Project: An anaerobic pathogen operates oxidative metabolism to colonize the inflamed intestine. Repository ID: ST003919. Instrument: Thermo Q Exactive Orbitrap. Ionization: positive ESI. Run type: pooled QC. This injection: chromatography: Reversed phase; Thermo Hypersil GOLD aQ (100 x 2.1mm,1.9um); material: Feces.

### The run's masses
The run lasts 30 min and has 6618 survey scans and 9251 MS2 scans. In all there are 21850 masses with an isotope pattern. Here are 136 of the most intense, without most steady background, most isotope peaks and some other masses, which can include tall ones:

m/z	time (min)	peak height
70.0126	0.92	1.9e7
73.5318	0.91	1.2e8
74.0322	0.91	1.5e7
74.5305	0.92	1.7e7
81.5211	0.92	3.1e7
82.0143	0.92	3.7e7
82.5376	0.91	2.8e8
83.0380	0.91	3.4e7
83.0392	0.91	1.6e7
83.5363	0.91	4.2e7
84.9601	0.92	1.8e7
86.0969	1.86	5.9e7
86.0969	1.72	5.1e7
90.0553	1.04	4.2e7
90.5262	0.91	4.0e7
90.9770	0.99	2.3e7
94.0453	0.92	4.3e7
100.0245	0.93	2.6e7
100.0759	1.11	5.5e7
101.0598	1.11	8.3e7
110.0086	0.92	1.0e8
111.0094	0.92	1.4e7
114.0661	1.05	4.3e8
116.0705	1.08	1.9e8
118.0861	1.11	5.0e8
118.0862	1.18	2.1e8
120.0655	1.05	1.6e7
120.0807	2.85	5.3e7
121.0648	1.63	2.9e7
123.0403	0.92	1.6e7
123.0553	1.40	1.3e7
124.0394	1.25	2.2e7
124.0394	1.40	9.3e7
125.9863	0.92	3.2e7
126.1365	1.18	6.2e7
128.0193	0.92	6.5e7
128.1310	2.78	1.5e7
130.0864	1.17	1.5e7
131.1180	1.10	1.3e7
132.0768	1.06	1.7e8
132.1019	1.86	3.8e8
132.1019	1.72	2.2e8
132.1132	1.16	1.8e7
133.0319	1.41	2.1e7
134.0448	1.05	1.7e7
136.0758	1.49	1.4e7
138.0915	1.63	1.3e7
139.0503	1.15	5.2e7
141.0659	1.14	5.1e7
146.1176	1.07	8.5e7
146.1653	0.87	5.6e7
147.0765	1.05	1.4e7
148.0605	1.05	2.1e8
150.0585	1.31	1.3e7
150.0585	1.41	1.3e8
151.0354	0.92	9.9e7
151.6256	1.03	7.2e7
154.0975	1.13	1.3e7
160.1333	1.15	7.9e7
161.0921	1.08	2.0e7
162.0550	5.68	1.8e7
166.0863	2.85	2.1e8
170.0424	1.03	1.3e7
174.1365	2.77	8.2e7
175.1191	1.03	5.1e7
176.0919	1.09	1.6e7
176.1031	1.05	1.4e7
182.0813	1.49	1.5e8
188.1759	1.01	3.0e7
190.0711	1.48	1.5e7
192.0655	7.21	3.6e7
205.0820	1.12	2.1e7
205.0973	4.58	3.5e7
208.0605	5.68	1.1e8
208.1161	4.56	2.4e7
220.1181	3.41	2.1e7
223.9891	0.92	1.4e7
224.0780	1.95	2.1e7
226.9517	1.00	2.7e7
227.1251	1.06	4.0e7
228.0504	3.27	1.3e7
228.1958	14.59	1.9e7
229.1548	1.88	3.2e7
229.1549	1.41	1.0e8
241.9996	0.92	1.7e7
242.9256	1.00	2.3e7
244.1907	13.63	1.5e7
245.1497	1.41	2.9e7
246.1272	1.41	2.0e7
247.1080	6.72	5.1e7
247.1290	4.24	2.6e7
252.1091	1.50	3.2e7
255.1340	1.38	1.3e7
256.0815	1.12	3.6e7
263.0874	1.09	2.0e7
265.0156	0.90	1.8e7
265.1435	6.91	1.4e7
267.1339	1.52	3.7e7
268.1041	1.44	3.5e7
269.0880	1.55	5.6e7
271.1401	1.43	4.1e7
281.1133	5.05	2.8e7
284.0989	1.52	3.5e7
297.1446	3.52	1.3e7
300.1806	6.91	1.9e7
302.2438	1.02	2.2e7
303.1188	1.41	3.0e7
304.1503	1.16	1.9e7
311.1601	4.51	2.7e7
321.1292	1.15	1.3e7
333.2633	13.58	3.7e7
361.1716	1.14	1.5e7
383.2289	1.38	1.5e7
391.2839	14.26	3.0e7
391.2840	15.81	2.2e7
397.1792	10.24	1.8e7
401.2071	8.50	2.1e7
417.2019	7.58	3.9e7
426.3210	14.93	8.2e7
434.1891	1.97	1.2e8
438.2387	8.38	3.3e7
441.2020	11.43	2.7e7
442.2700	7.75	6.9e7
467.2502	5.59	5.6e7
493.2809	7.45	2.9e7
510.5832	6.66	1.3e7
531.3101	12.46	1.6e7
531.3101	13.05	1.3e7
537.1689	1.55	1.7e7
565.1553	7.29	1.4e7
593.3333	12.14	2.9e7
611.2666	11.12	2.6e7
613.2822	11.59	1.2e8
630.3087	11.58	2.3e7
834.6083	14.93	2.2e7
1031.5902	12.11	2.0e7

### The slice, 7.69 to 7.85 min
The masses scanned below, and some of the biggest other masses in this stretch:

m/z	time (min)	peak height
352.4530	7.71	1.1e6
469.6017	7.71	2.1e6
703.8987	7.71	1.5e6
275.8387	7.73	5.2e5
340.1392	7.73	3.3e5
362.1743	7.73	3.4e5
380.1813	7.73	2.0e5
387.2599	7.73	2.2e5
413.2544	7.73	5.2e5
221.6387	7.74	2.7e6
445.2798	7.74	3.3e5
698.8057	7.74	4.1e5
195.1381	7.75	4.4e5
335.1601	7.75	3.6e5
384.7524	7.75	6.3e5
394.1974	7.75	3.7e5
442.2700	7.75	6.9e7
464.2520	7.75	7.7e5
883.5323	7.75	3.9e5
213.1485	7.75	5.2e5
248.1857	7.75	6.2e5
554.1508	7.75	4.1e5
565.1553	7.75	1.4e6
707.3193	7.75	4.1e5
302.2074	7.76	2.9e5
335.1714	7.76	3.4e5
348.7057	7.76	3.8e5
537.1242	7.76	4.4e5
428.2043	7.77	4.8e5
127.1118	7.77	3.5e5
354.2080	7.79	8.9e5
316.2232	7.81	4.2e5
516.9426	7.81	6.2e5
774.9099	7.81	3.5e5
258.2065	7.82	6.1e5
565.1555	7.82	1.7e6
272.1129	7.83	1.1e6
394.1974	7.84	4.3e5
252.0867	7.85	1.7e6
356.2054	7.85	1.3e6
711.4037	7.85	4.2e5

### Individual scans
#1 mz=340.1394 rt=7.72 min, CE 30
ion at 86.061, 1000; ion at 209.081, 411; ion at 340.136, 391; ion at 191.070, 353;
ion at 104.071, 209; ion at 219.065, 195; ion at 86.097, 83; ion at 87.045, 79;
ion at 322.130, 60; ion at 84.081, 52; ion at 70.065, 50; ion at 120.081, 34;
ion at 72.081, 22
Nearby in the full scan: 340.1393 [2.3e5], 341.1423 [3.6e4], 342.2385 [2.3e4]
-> C16H22NO7+; most likely C16H21NO7 as [M+H]+. No structure assigned. Estimated probability 0.93. Class: Carboxylic acids and derivatives.
Annotated peaks: 340.136 = C16H22NO7+ precursor | 322.130 = C16H20NO6+ loss of H2O | 219.065 = C12H11O4+ | 209.081 = C11H13O4+ | 191.070 = C11H11O3+ | 104.071 = C4H10NO2+ | 87.045 = C4H7O2+ | 86.097 = C5H12N+ | 86.061 = C4H8NO+ | 84.081 = C5H10N+ | 70.065 = C4H8N+

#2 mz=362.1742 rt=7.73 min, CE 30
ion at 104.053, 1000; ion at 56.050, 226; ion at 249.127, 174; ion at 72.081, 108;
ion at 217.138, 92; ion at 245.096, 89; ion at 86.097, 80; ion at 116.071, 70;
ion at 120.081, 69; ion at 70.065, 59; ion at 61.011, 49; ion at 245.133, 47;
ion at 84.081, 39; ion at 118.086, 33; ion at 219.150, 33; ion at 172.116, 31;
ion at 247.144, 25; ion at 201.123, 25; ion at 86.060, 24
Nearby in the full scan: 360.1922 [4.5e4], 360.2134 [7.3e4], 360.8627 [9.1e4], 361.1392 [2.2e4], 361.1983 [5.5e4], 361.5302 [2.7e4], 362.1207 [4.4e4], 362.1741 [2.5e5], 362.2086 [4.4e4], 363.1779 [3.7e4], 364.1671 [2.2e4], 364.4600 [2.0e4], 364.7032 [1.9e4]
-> C15H28N3O5S+; most likely C15H27N3O5S as [M+H]+. No structure assigned. Estimated probability 0.99. Class: Carboxylic acids and derivatives.
Annotated peaks: 249.127 = C10H21N2O3S+ | 245.133 = C11H21N2O2S+ | 245.096 = C10H17N2O3S+ | 217.138 = C10H21N2OS+ | 120.081 = C8H10N+ | 116.071 = C5H10NO2+ | 104.053 = C4H10NS+ | 86.097 = C5H12N+ | 72.081 = C4H10N+ | 70.065 = C4H8N+ | 61.011 = C2H5S+ | 56.050 = C3H6N+
Chance of each structure for C15H27N3O5S [M+H]+: CSCCC(NC(=O)C(C)NC(C)=O)C(=O)NC(C(=O)O)C(C)C (in silico) 0.15 | something else 0.85

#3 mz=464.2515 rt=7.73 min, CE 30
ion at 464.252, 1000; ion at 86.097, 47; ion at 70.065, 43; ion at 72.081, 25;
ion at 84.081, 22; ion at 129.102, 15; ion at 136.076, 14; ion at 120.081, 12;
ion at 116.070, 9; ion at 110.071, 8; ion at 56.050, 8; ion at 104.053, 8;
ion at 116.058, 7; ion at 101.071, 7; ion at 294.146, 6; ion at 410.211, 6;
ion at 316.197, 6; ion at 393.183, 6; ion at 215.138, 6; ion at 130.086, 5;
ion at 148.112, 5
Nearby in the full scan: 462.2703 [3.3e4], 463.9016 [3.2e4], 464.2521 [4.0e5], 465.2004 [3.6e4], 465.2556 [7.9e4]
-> C25H35N3NaO4+; most likely C25H35N3O4 as [M+Na]+. No structure assigned. Estimated probability 0.91. Class: Phenols. Another ion of the same compound would help confirm this.
Annotated peaks: 464.252 = C25H35N3NaO4+ precursor | 294.146 = C17H21NNaO2+ | 215.138 = C10H19N2O3+ | 148.112 = C10H14N+ | 136.076 = C8H10NO+ | 130.086 = C6H12NO2+ | 129.102 = C6H13N2O+ | 120.081 = C8H10N+ | 116.070 = C5H10NO2+ | 110.071 = C5H8N3+ | 101.071 = C4H9N2O+ | 86.097 = C5H12N+ | 84.081 = C5H10N+ | 72.081 = C4H10N+ | 70.065 = C4H8N+ | 56.050 = C3H6N+

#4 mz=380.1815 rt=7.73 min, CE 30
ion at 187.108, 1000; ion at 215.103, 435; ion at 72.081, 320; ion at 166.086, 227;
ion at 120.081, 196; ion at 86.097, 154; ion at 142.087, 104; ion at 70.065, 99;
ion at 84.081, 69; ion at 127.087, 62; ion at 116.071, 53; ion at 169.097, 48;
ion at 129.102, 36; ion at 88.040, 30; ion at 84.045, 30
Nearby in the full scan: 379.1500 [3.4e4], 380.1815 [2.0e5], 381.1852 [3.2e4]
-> [M+H]+ of C18H25N3O6; a weak lead is Asp-Val-Phe, CC(C)C(NC(=O)C(N)CC(=O)O)C(=O)NC(Cc1ccccc1)C(=O)O or something close to it. Estimated probability 0.68. Class: Polypeptides.
Annotated peaks: 215.103 = C9H15N2O4+ | 187.108 = C8H15N2O3+ | 169.097 = C8H13N2O2+ | 166.086 = C9H12NO2+ | 142.087 = C7H12NO2+ | 127.087 = C6H11N2O+ | 120.081 = C8H10N+ | 116.071 = C5H10NO2+ | 86.097 = C5H12N+ | 84.081 = C5H10N+ | 72.081 = C4H10N+ | 70.065 = C4H8N+

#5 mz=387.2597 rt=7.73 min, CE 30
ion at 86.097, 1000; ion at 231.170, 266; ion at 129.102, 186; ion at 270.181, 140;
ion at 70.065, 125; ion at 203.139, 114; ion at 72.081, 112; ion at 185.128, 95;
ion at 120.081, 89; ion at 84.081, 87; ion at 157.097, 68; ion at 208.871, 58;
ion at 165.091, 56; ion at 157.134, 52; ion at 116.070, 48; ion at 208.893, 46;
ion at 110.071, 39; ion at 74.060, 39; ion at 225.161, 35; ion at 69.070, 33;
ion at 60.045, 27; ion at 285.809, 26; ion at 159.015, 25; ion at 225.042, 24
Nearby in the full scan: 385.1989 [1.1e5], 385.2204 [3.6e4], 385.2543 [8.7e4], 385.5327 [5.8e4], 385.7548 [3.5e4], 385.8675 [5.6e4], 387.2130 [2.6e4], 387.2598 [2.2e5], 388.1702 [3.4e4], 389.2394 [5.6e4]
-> C18H35N4O5+; most likely C18H34N4O5 as [M+H]+. No structure assigned. Estimated probability 0.96. Class: Polypeptides.
Annotated peaks: 270.181 = C13H24N3O3+ | 231.170 = C11H23N2O3+ | 203.139 = C9H19N2O3+ | 185.128 = C9H17N2O2+ | 165.091 = C10H13O2+ | 157.134 = C8H17N2O+ | 157.097 = C7H13N2O2+ | 129.102 = C6H13N2O+ | 120.081 = C8H10N+ | 116.070 = C5H10NO2+ | 86.097 = C5H12N+ | 84.081 = C5H10N+ | 72.081 = C4H10N+ | 70.065 = C4H8N+

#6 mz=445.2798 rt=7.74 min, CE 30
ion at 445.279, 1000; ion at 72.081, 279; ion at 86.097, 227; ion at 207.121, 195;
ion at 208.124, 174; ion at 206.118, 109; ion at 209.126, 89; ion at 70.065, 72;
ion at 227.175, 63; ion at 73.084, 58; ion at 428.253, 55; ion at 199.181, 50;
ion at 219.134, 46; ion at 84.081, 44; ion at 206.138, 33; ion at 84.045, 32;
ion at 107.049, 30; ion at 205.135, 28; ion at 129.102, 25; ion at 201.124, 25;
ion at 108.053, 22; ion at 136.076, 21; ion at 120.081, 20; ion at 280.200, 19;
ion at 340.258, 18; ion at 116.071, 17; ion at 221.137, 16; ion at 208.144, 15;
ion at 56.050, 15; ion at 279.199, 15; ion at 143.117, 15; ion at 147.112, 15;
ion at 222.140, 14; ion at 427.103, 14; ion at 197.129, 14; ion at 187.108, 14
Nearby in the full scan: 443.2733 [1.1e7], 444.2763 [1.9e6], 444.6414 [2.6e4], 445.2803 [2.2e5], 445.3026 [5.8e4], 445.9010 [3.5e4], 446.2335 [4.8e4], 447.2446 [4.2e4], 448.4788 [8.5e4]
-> Precursor loses NH3 to 428.253. Fragments with one fitting formula: 136.076 C8H10NO+, 129.102 C6H13N2O+, 120.081 C8H10N+, 116.071 C5H10NO2+, 107.049 C7H7O+, 86.097 C5H12N+, 84.081 C5H10N+, 84.045 C4H6NO+, 72.081 C4H10N+, 70.065 C4H8N+, 56.050 C3H6N+. Ranked ion formulas (unconfirmed): C24H37N4O4+, score 0.32.

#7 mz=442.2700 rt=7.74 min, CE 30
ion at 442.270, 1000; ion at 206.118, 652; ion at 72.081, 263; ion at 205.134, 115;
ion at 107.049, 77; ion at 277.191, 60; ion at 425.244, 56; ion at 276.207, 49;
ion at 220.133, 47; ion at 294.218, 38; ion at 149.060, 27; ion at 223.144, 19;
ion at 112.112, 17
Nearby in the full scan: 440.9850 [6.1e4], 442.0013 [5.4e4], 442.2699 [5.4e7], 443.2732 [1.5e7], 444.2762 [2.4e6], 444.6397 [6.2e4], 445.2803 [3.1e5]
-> Appears at about the same time as scan 3, and the two masses fit one molecule, C25H35N3O4, as [M+Na]+ there and [M+H]+ here. So this ion is probably C25H36N3O4+.
Annotated peaks: 442.270 = C25H36N3O4+ precursor | 425.244 = C25H33N2O4+ loss of NH3 | 294.218 = C16H28N3O2+ | 277.191 = C16H25N2O2+ | 276.207 = C16H26N3O+ | 220.133 = C13H18NO2+ | 206.118 = C12H16NO2+ | 205.134 = C12H17N2O+ | 149.060 = C9H9O2+ | 107.049 = C7H7O+ | 72.081 = C4H10N+
Chance of each structure for C25H35N3O4 [M+H]+: NCCCCN(CCCNC(=O)CCc1ccc(O)cc1)C(=O)CCc1ccc(O)cc1 (in silico) 0.17 | O=C(CCc1ccc(O)cc1)NCCCCNCCCNC(=O)CCc1ccc(O)cc1 (in silico) 0.03 | something else 0.80

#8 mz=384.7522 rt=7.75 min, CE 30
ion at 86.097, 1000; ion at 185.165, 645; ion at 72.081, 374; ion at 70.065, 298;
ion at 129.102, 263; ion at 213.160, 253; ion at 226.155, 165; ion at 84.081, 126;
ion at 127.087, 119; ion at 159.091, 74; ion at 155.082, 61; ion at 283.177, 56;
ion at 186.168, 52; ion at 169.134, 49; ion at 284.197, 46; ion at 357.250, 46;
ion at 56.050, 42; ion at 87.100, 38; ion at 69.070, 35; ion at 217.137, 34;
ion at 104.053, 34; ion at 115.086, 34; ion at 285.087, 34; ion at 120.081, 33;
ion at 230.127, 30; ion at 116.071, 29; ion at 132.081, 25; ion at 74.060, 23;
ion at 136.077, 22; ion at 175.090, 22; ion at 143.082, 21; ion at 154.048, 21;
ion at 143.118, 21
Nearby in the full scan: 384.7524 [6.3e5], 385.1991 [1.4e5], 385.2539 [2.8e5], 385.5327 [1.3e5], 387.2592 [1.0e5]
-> Fragments with one fitting formula: 155.082 C7H11N2O2+, 129.102 C6H13N2O+, 127.087 C6H11N2O+, 86.097 C5H12N+, 84.081 C5H10N+, 72.081 C4H10N+, 70.065 C4H8N+.

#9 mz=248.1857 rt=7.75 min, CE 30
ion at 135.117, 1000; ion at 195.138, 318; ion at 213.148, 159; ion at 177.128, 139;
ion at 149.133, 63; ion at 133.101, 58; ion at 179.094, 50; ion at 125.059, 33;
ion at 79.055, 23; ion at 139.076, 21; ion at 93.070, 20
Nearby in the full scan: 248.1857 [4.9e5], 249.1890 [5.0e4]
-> Ion formula C12H26NO4+; adduct and structure open. Estimated probability 0.99.
Annotated peaks: 213.148 = C12H21O3+ loss of H2O + NH3 | 195.138 = C12H19O2+ loss of 2 H2O + NH3 | 177.128 = C12H17O+ | 149.133 = C11H17+ | 135.117 = C10H15+ | 133.101 = C10H13+

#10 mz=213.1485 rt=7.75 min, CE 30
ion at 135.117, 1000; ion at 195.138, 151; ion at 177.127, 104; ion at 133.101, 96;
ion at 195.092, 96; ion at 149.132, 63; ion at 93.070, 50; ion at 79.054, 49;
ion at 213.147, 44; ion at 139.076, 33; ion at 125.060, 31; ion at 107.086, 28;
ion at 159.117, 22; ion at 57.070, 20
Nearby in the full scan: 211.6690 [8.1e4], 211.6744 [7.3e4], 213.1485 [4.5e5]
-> Comes out with scan 9, whose fragments include this mass, so it may be a piece broken off in the ion source. Going by this scan only: Ion formula C12H21O3+; adduct and structure open. Estimated probability 1.00.
Annotated peaks: 213.147 = C12H21O3+ precursor | 195.138 = C12H19O2+ loss of H2O | 177.127 = C12H17O+ loss of 2 H2O | 149.132 = C11H17+ loss of CH2O2 + H2O | 135.117 = C10H15+ loss of C2H6O3 | 133.101 = C10H13+ | 93.070 = C7H9+ | 79.054 = C6H7+

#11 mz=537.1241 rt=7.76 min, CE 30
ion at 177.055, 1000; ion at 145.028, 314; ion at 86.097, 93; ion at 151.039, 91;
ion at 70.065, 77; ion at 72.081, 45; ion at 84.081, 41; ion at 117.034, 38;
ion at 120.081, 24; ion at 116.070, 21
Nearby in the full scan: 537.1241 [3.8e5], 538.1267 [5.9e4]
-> Ion formula probably C24H25O14+. Estimated probability 0.66.
Annotated peaks: 177.055 = C10H9O3+ | 151.039 = C8H7O3+ | 145.028 = C9H5O2+

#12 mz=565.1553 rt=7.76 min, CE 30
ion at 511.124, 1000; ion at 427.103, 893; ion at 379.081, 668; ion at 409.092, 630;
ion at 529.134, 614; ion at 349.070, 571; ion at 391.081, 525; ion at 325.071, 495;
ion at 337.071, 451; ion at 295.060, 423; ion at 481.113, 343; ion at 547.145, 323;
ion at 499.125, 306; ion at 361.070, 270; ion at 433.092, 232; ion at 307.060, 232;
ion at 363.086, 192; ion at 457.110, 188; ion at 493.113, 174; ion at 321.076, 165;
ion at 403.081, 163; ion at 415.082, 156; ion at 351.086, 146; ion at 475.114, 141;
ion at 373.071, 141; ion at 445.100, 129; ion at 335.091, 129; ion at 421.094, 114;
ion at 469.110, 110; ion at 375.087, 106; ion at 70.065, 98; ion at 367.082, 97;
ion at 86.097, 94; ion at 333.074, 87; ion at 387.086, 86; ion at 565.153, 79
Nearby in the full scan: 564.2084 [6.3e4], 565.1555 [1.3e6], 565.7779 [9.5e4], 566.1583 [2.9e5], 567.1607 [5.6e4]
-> Putatively Isoschaftoside (C26H28O14, [M+H]+): C1(O)C(CO)OC(c2c(O)c(C3OCC(O)C(O)C3O)c(O)c3c(=O)cc(-c4ccc(O)cc4)oc23)C(O)C1O Alternative with the same formula: Schaftoside (O=c1cc(-c2ccc(O)cc2)oc2c(C3OCC(O)C(O)C3O)c(O)c(C3OC(CO)C(O)C(O)C3O)c(O)c12). Compound class: Phenylpropanoids and polyketides / Flavonoids.
Annotated peaks: 565.153 = C26H29O14+ precursor | 547.145 = C26H27O13+ loss of H2O | 529.134 = C26H25O12+ loss of 2 H2O | 511.124 = C26H23O11+ loss of 3 H2O | 499.125 = C25H23O11+ | 493.113 = C26H21O10+ | 481.113 = C25H21O10+ | 433.092 = C24H17O8+ | 427.103 = C22H19O9+ | 403.081 = C23H15O7+ | 367.082 = C20H15O7+ | 351.086 = C20H15O6+ | 337.071 = C19H13O6+ | 335.091 = C20H15O5+ | 325.071 = C18H13O6+ | 321.076 = C19H13O5+ | 307.060 = C18H11O5+ | 295.060 = C17H11O5+

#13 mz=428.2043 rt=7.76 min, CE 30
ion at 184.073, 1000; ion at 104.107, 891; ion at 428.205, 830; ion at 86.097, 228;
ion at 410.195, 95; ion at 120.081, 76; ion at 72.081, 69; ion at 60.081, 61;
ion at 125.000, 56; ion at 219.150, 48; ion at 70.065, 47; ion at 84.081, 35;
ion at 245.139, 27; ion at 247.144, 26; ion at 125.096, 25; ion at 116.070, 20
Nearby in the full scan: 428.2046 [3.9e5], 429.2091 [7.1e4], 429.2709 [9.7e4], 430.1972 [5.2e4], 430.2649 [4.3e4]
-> Probably LPC 9:1;O2, C17H34NO9P, as [M+H]+. Estimated probability 0.78.
Annotated peaks: 428.205 = C17H35NO9P+ precursor | 410.195 = C17H33NO8P+ loss of H2O | 184.073 = C5H15NO4P+ | 125.000 = C2H6O4P+ | 120.081 = C8H10N+ | 104.107 = C5H14NO+ | 86.097 = C5H12N+ | 72.081 = C4H10N+ | 70.065 = C4H8N+ | 60.081 = C3H10N+

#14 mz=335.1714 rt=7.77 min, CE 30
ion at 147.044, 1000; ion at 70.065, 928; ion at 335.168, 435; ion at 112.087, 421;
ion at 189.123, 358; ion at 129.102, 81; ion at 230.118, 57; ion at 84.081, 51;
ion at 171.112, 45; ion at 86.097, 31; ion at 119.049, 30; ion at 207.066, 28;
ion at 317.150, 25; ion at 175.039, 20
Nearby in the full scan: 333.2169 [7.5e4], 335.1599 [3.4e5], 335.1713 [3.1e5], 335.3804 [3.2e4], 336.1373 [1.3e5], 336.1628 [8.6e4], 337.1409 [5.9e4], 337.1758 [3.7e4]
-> C16H23N4O4+; most likely C16H22N4O4 as [M+H]+. No structure assigned. Estimated probability 0.75. The spectrum may be mixed.
Annotated peaks: 335.168 = C16H23N4O4+ precursor | 230.118 = C14H16NO2+ | 189.123 = C8H17N2O3+ | 171.112 = C8H15N2O2+ | 147.044 = C9H7O2+ | 129.102 = C6H13N2O+ | 112.087 = C5H10N3+ | 84.081 = C5H10N+ | 70.065 = C4H8N+

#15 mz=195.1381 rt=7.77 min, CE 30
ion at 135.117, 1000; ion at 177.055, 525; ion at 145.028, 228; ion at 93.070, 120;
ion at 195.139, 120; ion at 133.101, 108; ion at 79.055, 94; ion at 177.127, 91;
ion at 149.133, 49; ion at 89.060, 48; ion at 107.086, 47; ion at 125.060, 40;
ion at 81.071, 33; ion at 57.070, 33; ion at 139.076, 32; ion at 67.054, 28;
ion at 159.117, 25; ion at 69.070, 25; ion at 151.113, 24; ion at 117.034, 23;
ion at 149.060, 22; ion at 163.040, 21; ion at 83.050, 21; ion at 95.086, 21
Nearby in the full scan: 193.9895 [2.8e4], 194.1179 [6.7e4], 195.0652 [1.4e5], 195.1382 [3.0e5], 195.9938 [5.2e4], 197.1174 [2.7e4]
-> Appears at about the same time as scan 9, which has this ion among its fragments, so it may be a piece formed before the scan. From this scan alone: Ion formula C12H19O2+; adduct and structure open. Estimated probability 1.00.
Annotated peaks: 195.139 = C12H19O2+ precursor | 177.127 = C12H17O+ loss of H2O | 149.133 = C11H17+ loss of CH2O2 | 135.117 = C10H15+ loss of C2H4O2 | 133.101 = C10H13+ loss of C2H6O2 | 125.060 = C7H9O2+ loss of C5H10 | 107.086 = C8H11+ loss of C4H8O2 | 93.070 = C7H9+ | 79.055 = C6H7+

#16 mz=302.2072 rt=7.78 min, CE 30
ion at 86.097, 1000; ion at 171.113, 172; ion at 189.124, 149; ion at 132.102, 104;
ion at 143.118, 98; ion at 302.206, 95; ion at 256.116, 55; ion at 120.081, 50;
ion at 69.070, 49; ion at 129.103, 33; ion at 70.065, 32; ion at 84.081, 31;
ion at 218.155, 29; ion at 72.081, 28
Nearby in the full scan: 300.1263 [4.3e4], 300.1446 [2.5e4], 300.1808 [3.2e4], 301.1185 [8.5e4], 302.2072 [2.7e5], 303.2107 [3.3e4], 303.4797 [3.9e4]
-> C14H28N3O4+; most likely C14H27N3O4 as [M+H]+. No structure assigned. Estimated probability 0.99.
Annotated peaks: 302.206 = C14H28N3O4+ precursor | 189.124 = C8H17N2O3+ | 171.113 = C8H15N2O2+ | 143.118 = C7H15N2O+ | 132.102 = C6H14NO2+ | 120.081 = C8H10N+ | 86.097 = C5H12N+ | 69.070 = C5H9+

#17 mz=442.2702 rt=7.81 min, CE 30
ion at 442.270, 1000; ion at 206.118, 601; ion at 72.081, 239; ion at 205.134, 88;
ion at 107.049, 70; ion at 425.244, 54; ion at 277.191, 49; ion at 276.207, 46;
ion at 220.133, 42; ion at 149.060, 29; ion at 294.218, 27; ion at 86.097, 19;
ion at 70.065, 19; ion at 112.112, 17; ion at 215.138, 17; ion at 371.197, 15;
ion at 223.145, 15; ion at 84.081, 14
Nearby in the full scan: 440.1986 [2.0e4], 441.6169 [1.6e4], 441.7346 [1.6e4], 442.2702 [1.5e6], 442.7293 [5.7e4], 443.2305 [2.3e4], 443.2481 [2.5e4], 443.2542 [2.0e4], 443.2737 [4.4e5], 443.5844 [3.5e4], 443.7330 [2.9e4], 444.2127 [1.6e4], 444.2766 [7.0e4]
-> Comes out with scan 3, and together they fit one molecule, C25H35N3O4, as [M+Na]+ there and [M+H]+ here. The ion is then C25H36N3O4+.
Annotated peaks: 442.270 = C25H36N3O4+ precursor | 425.244 = C25H33N2O4+ loss of NH3 | 294.218 = C16H28N3O2+ | 277.191 = C16H25N2O2+ | 276.207 = C16H26N3O+ | 220.133 = C13H18NO2+ | 206.118 = C12H16NO2+ | 205.134 = C12H17N2O+ | 149.060 = C9H9O2+ | 107.049 = C7H7O+ | 72.081 = C4H10N+
Chance of each structure for C25H35N3O4 [M+H]+: NCCCCN(CCCNC(=O)CCc1ccc(O)cc1)C(=O)CCc1ccc(O)cc1 (in silico) 0.17 | O=C(CCc1ccc(O)cc1)NCCCCNCCCNC(=O)CCc1ccc(O)cc1 (in silico) 0.03 | something else 0.80

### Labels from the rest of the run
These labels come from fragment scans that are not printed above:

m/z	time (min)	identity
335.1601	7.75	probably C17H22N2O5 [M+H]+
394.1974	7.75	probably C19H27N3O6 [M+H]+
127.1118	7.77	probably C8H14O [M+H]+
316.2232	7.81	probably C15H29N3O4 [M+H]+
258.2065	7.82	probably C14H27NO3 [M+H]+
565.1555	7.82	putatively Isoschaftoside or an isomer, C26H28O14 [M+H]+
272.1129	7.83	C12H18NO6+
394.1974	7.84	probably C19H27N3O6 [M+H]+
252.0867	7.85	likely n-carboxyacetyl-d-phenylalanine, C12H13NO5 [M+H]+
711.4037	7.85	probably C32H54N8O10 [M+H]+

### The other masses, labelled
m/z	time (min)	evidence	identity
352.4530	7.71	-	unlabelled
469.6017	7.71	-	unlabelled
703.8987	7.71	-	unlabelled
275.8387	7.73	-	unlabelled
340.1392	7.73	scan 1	probably C16H21NO7 [M+H]+
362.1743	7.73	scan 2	probably C15H27N3O5S [M+H]+
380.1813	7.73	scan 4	tentatively Asp-Val-Phe or an isomer, C18H25N3O6 [M+H]+
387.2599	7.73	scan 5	probably C18H34N4O5 [M+H]+
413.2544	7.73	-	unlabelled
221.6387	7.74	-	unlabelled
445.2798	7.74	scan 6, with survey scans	probably an isotope peak of 442.2700
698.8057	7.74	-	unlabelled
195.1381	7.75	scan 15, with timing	C12H19O2+, probably an in-source fragment of the molecule that gives 248.1857 (C12H26NO4+)
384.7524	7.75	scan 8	unlabelled
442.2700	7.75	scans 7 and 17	probably C25H35N3O4 [M+H]+
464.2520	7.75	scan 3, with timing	probably [M+Na]+ of the molecule that gives 442.2700 (C25H35N3O4)
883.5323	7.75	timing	probably [2M+H]+ of the molecule that gives 442.2700 (C25H35N3O4)
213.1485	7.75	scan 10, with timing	C12H21O3+, probably an in-source fragment of the molecule that gives 248.1857 (C12H26NO4+)
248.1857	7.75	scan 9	C12H26NO4+
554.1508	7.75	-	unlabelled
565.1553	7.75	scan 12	putatively Isoschaftoside or an isomer, C26H28O14 [M+H]+
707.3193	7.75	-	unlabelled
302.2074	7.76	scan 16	probably C14H27N3O4 [M+H]+
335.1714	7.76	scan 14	probably C16H22N4O4 [M+H]+ (the spectrum may be mixed)
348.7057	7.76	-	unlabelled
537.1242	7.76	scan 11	tentatively C24H25O14+
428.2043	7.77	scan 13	likely LPC 9:1;O2, C17H34NO9P [M+H]+
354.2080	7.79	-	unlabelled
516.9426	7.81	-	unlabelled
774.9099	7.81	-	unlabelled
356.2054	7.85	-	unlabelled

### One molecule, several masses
- At 7.75 min, 3 masses probably come from one molecule, C25H35N3O4: 442.2700 [M+H]+, 464.2520 [M+Na]+ and 883.5323 [2M+H]+.